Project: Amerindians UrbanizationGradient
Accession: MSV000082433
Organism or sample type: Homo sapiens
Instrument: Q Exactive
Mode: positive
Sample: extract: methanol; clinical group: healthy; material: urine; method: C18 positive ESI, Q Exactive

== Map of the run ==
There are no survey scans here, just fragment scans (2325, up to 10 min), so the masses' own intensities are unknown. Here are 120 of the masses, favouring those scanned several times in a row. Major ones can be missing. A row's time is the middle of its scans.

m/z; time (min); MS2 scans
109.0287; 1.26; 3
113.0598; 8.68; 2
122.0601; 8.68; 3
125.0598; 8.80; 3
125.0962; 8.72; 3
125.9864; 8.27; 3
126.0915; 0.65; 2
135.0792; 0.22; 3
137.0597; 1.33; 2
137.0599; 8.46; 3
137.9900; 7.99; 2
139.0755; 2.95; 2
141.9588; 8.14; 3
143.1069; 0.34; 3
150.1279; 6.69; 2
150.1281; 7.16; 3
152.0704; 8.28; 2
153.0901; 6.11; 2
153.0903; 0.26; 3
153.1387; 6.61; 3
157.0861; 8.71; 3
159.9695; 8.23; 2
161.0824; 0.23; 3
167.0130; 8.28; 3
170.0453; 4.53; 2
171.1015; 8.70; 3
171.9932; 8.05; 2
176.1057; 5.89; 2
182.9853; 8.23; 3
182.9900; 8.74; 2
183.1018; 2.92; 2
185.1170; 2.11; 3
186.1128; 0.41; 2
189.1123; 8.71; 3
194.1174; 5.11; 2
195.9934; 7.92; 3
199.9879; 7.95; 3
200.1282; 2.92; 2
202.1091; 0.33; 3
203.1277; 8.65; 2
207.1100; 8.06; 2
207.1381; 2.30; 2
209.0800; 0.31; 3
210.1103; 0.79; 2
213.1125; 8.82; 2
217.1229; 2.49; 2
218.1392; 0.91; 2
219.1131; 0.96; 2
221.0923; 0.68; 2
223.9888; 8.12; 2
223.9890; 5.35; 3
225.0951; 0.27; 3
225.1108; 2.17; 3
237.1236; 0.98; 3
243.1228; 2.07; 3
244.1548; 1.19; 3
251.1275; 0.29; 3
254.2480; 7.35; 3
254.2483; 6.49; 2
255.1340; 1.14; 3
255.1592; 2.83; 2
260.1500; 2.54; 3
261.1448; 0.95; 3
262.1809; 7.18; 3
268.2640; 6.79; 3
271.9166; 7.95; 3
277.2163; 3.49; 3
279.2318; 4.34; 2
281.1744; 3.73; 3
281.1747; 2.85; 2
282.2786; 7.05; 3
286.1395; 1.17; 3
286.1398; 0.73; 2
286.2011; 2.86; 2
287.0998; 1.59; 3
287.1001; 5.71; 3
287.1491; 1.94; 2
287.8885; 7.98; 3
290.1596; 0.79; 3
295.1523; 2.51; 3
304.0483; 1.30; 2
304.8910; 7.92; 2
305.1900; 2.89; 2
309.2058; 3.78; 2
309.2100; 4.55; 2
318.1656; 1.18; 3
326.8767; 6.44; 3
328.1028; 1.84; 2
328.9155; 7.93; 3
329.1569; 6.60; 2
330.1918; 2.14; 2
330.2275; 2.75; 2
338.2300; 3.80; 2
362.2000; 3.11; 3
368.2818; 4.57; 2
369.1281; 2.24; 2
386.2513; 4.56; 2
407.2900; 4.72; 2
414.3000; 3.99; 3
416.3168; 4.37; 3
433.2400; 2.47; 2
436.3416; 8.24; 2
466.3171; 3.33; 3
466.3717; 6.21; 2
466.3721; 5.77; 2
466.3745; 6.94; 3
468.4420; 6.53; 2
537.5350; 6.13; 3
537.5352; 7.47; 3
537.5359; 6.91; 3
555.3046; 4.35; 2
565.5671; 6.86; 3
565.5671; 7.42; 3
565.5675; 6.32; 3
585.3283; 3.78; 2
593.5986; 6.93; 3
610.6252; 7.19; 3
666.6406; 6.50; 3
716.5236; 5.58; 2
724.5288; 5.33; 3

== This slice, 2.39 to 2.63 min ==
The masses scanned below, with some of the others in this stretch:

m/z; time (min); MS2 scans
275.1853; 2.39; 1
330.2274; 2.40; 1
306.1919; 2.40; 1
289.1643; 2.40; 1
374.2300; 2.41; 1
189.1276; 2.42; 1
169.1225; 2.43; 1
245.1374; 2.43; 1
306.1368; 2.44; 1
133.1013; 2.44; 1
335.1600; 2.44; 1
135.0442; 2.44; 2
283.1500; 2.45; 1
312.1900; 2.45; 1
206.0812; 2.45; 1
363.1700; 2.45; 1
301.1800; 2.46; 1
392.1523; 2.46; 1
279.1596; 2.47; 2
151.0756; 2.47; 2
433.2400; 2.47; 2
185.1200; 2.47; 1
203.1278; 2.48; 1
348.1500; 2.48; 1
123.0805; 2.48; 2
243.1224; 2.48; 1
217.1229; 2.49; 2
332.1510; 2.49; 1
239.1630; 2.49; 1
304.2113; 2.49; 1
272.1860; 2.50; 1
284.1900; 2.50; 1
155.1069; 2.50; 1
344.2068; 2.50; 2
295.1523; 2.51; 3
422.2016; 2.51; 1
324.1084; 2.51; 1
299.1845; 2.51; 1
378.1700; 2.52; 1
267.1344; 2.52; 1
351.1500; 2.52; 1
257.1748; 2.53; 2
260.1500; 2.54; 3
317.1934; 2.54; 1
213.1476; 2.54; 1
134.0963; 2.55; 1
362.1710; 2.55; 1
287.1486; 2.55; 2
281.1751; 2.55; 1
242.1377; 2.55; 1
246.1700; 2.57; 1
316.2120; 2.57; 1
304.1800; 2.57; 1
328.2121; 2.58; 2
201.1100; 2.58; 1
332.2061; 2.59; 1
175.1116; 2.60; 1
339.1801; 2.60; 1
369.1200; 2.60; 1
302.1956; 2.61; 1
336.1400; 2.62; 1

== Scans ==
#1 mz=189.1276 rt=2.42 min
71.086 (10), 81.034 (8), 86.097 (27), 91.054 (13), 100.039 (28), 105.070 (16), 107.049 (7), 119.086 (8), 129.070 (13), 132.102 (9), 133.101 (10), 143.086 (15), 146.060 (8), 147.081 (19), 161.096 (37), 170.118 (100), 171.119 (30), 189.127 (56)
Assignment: Neutral losses: C2H4 to 161.096, C3H6 to 147.081, C2H6O to 143.086. Fragments with one fitting formula: 143.086 C11H11+, 129.070 C10H9+, 105.070 C8H9+, 91.054 C7H7+, 71.086 C5H11+.

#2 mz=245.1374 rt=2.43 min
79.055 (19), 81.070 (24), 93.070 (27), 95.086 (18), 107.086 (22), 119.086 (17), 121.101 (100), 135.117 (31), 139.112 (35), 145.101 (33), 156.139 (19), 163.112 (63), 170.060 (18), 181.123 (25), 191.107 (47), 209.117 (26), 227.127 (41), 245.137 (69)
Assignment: Neutral losses: H2O to 227.127, 2 H2O to 209.117, 3 H2O to 191.107, CH2O2 + H2O to 181.123. Fragments with one fitting formula: 145.101 C11H13+, 135.117 C10H15+, 121.101 C9H13+, 93.070 C7H9+, 81.070 C6H9+.

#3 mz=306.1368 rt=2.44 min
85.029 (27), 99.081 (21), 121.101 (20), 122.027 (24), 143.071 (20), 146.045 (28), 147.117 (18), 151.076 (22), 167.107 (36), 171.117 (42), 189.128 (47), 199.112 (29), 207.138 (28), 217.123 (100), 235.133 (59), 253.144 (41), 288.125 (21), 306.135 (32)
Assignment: Fragments with one fitting formula: 171.117 C13H15+, 147.117 C11H15+, 143.071 C7H11O3+, 121.101 C9H13+, 85.029 C4H5O2+. Ranked ion formulas (unconfirmed): C15H21N3O2P+, score 0.09.

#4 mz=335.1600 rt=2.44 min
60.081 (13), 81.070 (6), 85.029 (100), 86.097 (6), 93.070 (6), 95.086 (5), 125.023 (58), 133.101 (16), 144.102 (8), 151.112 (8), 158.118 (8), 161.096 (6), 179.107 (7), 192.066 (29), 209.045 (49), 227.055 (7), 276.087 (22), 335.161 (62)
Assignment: Neutral losses: C3H9N to 276.087. Peaks explained: 209.045 C10H9O5+, 192.066 C10H10NO3+, 125.023 C6H5O3+, 85.029 C4H5O2+. C17H23N2O5+; most likely C17H22N2O5 as [M+H]+. No structure assigned. (p = 0.72)

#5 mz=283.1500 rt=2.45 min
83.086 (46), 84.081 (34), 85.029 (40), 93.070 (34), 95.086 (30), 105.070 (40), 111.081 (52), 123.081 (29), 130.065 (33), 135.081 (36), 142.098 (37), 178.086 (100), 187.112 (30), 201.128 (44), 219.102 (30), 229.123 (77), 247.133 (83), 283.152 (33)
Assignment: Fragments with one fitting formula: 105.070 C8H9+, 93.070 C7H9+, 85.029 C4H5O2+, 84.081 C5H10N+, 83.086 C6H11+. Commonly read as 84.081 (lysine or pipecolate immonium), though other structures fit.

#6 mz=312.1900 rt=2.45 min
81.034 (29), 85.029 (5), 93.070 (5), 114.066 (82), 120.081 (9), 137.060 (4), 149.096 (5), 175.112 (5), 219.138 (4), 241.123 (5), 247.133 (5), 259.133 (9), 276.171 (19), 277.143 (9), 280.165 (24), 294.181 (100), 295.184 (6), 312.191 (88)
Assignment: Neutral losses: H2O to 294.181. Fragments with one fitting formula: 120.081 C8H10N+, 85.029 C4H5O2+, 81.034 C5H5O+. Ranked ion formulas (unconfirmed): C13H27N3NaO4+, score 0.20.

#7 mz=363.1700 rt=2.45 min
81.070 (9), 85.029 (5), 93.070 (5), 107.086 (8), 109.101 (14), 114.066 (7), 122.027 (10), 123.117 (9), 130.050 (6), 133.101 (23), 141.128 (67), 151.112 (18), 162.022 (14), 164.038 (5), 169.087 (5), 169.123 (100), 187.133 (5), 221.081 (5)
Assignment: Ranked ion formulas (unconfirmed): C22H23N2O3+, score 0.70. Top candidate: [M+H]+ of C22H22N2O3. Assuming C22H23N2O3+: fragments: 169.123 C10H17O2+, 151.112 C10H15O+, 133.101 C10H13+, 109.101 C8H13+.

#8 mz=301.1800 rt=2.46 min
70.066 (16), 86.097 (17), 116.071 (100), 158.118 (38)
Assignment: Fragments with one fitting formula: 86.097 C5H12N+, 70.066 C4H8N+. Commonly read as 86.097 (leucine or isoleucine immonium), 70.066 (proline immonium), though other structures fit.

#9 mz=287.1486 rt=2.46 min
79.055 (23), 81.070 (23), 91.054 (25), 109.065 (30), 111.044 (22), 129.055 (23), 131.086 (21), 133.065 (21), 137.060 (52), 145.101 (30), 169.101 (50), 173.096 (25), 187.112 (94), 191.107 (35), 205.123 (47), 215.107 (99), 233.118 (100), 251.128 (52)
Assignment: Neutral losses: 2 H2O to 251.128, 3 H2O to 233.118. Assigned ions: 233.118 C14H17O3+, 215.107 C14H15O2+, 187.112 C13H15O+. C14H23O6+; most likely C14H22O6 as [M+H]+. No structure assigned. (p = 0.90)

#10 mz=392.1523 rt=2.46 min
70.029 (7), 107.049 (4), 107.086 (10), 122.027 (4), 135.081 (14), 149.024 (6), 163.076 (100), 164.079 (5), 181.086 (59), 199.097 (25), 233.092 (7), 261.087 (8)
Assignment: Fragments with one fitting formula: 107.086 C8H11+, 70.029 C3H4NO+.

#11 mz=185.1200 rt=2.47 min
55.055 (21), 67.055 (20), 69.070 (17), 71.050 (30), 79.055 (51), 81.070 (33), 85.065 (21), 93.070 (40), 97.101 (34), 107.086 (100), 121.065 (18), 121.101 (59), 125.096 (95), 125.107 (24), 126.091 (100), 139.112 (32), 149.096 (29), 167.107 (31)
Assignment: Unassigned.

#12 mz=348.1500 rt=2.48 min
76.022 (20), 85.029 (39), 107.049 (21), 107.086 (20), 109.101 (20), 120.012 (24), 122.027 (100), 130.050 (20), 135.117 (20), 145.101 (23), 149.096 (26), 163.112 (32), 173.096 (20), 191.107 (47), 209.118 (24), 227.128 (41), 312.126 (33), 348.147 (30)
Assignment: Peaks explained: 227.128 C12H19O4+, 191.107 C12H15O2+, 122.027 C3H8NO2S+, 85.029 C4H5O2+. C15H26NO6S+; most likely C15H25NO6S as [M+H]+. No structure assigned. (p = 0.86).
Possible structures for C15H25NO6S [M+H]+ (probability):
6% NC(CSC(C=CCCCCCCC(=O)O)CC(=O)O)C(=O)O (in silico)
4% NC(CSC1CC(=O)OC1CCCCCCCC(=O)O)C(=O)O (in silico)
90% none of these

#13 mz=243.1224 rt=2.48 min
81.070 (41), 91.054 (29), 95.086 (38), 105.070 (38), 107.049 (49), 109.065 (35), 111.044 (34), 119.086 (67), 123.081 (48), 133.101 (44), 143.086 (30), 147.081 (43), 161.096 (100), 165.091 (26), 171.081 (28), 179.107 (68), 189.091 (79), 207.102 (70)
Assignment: Neutral losses: 2 H2O to 207.102, 3 H2O to 189.091, CH2O2 + H2O to 179.107, C6H10O5 to 81.070. Fragments with one fitting formula: 133.101 C10H13+, 119.086 C9H11+, 105.070 C8H9+, 95.086 C7H11+, 81.070 C6H9+.

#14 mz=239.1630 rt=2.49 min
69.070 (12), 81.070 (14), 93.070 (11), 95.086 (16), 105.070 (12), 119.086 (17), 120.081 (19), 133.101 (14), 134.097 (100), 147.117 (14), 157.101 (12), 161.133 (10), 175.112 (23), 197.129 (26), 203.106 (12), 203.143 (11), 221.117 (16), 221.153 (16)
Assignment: Neutral losses: H2O to 221.153. Fragments with one fitting formula: 147.117 C11H15+, 133.101 C10H13+, 119.086 C9H11+, 95.086 C7H11+, 81.070 C6H9+.

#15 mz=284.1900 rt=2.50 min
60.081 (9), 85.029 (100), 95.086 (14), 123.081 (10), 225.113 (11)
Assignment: Fragments with one fitting formula: 95.086 C7H11+, 60.081 C3H10N+.

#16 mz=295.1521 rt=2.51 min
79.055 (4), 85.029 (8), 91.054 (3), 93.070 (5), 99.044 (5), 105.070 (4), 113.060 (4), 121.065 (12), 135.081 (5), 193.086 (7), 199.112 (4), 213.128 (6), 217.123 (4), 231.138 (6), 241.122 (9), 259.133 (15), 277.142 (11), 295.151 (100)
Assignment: Neutral losses: H2O to 277.142. Composition C14H24NaO5+; not identified further. This ion alone may not settle the call. (p = 0.97)

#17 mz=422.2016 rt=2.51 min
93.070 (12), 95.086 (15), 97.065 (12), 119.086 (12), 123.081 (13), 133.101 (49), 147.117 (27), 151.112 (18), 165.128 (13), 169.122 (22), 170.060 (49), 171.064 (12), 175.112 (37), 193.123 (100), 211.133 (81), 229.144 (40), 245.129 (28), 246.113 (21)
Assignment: Fragment formulas: 211.133 C12H19O3+, 193.123 C12H17O2+. Tentative composition C18H32NO10+. (p = 0.59)

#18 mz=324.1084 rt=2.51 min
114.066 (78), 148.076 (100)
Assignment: Neutral losses: C6H8O6 to 148.076. C15H18NO7+; most likely C15H17NO7 as [M+H]+. No structure assigned. This scan alone may not settle the call. (p = 0.91)

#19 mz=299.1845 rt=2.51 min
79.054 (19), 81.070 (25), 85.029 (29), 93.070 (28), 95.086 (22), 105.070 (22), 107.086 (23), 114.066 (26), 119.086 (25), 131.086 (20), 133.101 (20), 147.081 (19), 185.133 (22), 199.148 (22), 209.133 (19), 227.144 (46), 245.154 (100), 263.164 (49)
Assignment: Neutral losses: 2 H2O to 263.164, 3 H2O to 245.154. Fragments with one fitting formula: 119.086 C9H11+, 107.086 C8H11+, 93.070 C7H9+, 85.029 C4H5O2+, 81.070 C6H9+.

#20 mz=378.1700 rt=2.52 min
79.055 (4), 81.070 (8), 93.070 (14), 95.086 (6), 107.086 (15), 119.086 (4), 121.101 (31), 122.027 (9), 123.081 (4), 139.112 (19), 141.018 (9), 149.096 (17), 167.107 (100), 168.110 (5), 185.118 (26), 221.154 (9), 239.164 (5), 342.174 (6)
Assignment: Ranked ion formulas (unconfirmed): C23H24NO4+, score 0.71; C15H28N3O6S+, score 0.20. Assuming C23H24NO4+: assigned ions: 167.107 C10H15O2+, 121.101 C9H13+.

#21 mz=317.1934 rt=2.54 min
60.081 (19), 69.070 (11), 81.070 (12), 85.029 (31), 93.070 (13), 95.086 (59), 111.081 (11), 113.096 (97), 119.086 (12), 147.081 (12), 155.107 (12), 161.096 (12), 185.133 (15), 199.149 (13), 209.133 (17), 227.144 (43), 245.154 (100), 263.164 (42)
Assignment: Fragments with one fitting formula: 119.086 C9H11+, 95.086 C7H11+, 93.070 C7H9+, 85.029 C4H5O2+, 60.081 C3H10N+. Commonly read as 85.029 (the acylcarnitine marker), though other structures fit.

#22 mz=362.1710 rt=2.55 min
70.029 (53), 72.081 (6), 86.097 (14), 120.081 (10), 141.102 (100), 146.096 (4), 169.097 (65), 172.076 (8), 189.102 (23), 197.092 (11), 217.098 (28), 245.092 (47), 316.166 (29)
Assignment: Neutral losses: CH2O2 to 316.166. Composition C18H24N3O5+; not identified further. (p = 0.96). Class: Carboxylic acids and derivatives. This scan alone may not settle the call.
Possible structures for C18H23N3O5 [M+H]+ (probability):
12% CC(C)C1N=C(O)C(CC(=O)NC(Cc2ccccc2)C(=O)O)N=C1O (in silico)
88% none of these

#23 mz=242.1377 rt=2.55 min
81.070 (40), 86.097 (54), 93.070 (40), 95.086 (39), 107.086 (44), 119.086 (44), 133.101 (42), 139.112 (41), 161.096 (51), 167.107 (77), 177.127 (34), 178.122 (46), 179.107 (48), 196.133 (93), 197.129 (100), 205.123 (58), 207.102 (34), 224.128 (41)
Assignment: Neutral losses: H2O to 224.128, CH2O2 to 196.133, CH2O2 + H2O to 178.122, C2H5NO2 to 167.107. Assigned ions: 196.133 C11H18NO2+, 167.107 C10H15O2+. Tentative composition C12H20NO4+. (p = 0.70)

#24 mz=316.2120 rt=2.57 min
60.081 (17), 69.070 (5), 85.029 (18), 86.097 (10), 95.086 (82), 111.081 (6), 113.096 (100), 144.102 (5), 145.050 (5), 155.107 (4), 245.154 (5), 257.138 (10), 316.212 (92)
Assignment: Assigned product ions: 113.096 C7H13O+, 95.086 C7H11+. C16H30NO5+; most likely C16H29NO5 as [M+H]+. No structure assigned. (p = 0.89)

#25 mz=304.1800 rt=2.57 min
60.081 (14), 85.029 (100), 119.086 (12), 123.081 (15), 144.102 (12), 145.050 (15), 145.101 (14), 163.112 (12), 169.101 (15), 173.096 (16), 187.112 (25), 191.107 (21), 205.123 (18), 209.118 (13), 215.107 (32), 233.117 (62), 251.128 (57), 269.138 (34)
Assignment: Fragments with one fitting formula: 169.101 C13H13+, 145.101 C11H13+, 119.086 C9H11+, 85.029 C4H5O2+, 60.081 C3H10N+. Commonly read as 85.029 (the acylcarnitine marker), though other structures fit.

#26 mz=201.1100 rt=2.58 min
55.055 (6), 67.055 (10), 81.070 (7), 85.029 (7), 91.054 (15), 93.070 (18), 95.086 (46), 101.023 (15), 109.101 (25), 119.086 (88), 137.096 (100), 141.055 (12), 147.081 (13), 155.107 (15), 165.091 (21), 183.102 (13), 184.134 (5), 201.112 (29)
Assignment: Unknown.

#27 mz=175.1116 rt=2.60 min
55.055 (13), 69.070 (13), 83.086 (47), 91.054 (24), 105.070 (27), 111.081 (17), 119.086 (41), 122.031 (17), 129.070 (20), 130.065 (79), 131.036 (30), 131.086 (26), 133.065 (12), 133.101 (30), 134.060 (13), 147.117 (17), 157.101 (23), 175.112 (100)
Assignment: Neutral losses: H2O to 157.101, CO to 147.117, C2H2O to 133.101, C2H6O to 129.070. Fragments with one fitting formula: 133.101 C10H13+, 130.065 C9H8N+, 119.086 C9H11+, 105.070 C8H9+, 83.086 C6H11+. Commonly read as 130.065 (indole methylene), though other structures fit.

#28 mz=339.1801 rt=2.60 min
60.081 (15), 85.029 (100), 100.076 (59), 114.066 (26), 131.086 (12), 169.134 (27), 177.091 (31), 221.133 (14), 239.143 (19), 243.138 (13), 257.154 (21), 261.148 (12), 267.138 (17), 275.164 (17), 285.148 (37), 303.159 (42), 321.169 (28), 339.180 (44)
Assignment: Neutral losses: H2O to 321.169, 2 H2O to 303.159, 3 H2O to 285.148, CH2O2 + H2O to 275.164. Assigned ions: 303.159 C18H23O4+, 85.029 C4H5O2+. C18H27O6+; most likely C18H26O6 as [M+H]+. No structure assigned. (p = 0.82)

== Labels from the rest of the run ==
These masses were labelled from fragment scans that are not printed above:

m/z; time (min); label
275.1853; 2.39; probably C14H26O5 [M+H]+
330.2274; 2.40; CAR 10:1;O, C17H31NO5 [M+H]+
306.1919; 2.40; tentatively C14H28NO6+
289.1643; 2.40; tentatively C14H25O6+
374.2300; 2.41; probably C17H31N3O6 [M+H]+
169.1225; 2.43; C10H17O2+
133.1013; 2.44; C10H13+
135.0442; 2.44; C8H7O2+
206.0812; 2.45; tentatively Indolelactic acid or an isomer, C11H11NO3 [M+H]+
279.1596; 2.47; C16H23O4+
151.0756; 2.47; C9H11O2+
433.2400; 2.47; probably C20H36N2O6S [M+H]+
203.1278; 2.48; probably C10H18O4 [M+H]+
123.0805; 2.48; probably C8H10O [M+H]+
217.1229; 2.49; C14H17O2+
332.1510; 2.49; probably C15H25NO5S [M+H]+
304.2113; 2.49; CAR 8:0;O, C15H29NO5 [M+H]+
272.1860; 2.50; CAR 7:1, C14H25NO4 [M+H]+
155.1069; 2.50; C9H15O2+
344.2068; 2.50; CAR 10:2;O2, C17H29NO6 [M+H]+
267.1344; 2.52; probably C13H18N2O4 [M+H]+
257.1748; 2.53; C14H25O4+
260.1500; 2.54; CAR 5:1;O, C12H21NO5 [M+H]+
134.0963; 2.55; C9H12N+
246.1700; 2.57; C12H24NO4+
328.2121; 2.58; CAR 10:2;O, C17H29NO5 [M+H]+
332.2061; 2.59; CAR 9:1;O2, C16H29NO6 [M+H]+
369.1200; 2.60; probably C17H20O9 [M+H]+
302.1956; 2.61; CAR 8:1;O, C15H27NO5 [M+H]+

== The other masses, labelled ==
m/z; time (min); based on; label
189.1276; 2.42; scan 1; not assigned
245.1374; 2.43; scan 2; not assigned
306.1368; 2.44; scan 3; not assigned
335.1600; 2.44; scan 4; probably C17H22N2O5 [M+H]+
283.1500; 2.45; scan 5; not assigned
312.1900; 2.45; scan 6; not assigned
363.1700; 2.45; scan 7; not assigned
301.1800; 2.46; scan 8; not assigned
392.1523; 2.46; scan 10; not assigned
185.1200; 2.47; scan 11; not assigned
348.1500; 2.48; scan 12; probably C15H25NO6S [M+H]+
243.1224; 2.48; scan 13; not assigned
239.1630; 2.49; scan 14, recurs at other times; not assigned (perhaps background, or a peak's tail)
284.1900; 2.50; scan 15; not assigned
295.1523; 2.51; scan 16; probably C14H24NaO5+
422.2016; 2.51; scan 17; tentatively C18H32NO10+
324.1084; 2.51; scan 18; probably C15H17NO7 [M+H]+
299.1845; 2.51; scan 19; not assigned
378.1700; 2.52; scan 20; not assigned
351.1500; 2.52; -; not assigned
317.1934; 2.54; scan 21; not assigned
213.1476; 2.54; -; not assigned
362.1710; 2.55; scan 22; probably C18H24N3O5+
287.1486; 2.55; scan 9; probably C14H22O6 [M+H]+
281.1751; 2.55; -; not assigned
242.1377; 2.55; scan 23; tentatively C12H20NO4+
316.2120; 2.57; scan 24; probably C16H29NO5 [M+H]+
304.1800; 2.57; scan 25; not assigned
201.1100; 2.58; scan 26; not assigned
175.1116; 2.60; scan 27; not assigned
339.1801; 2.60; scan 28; probably C18H26O6 [M+H]+
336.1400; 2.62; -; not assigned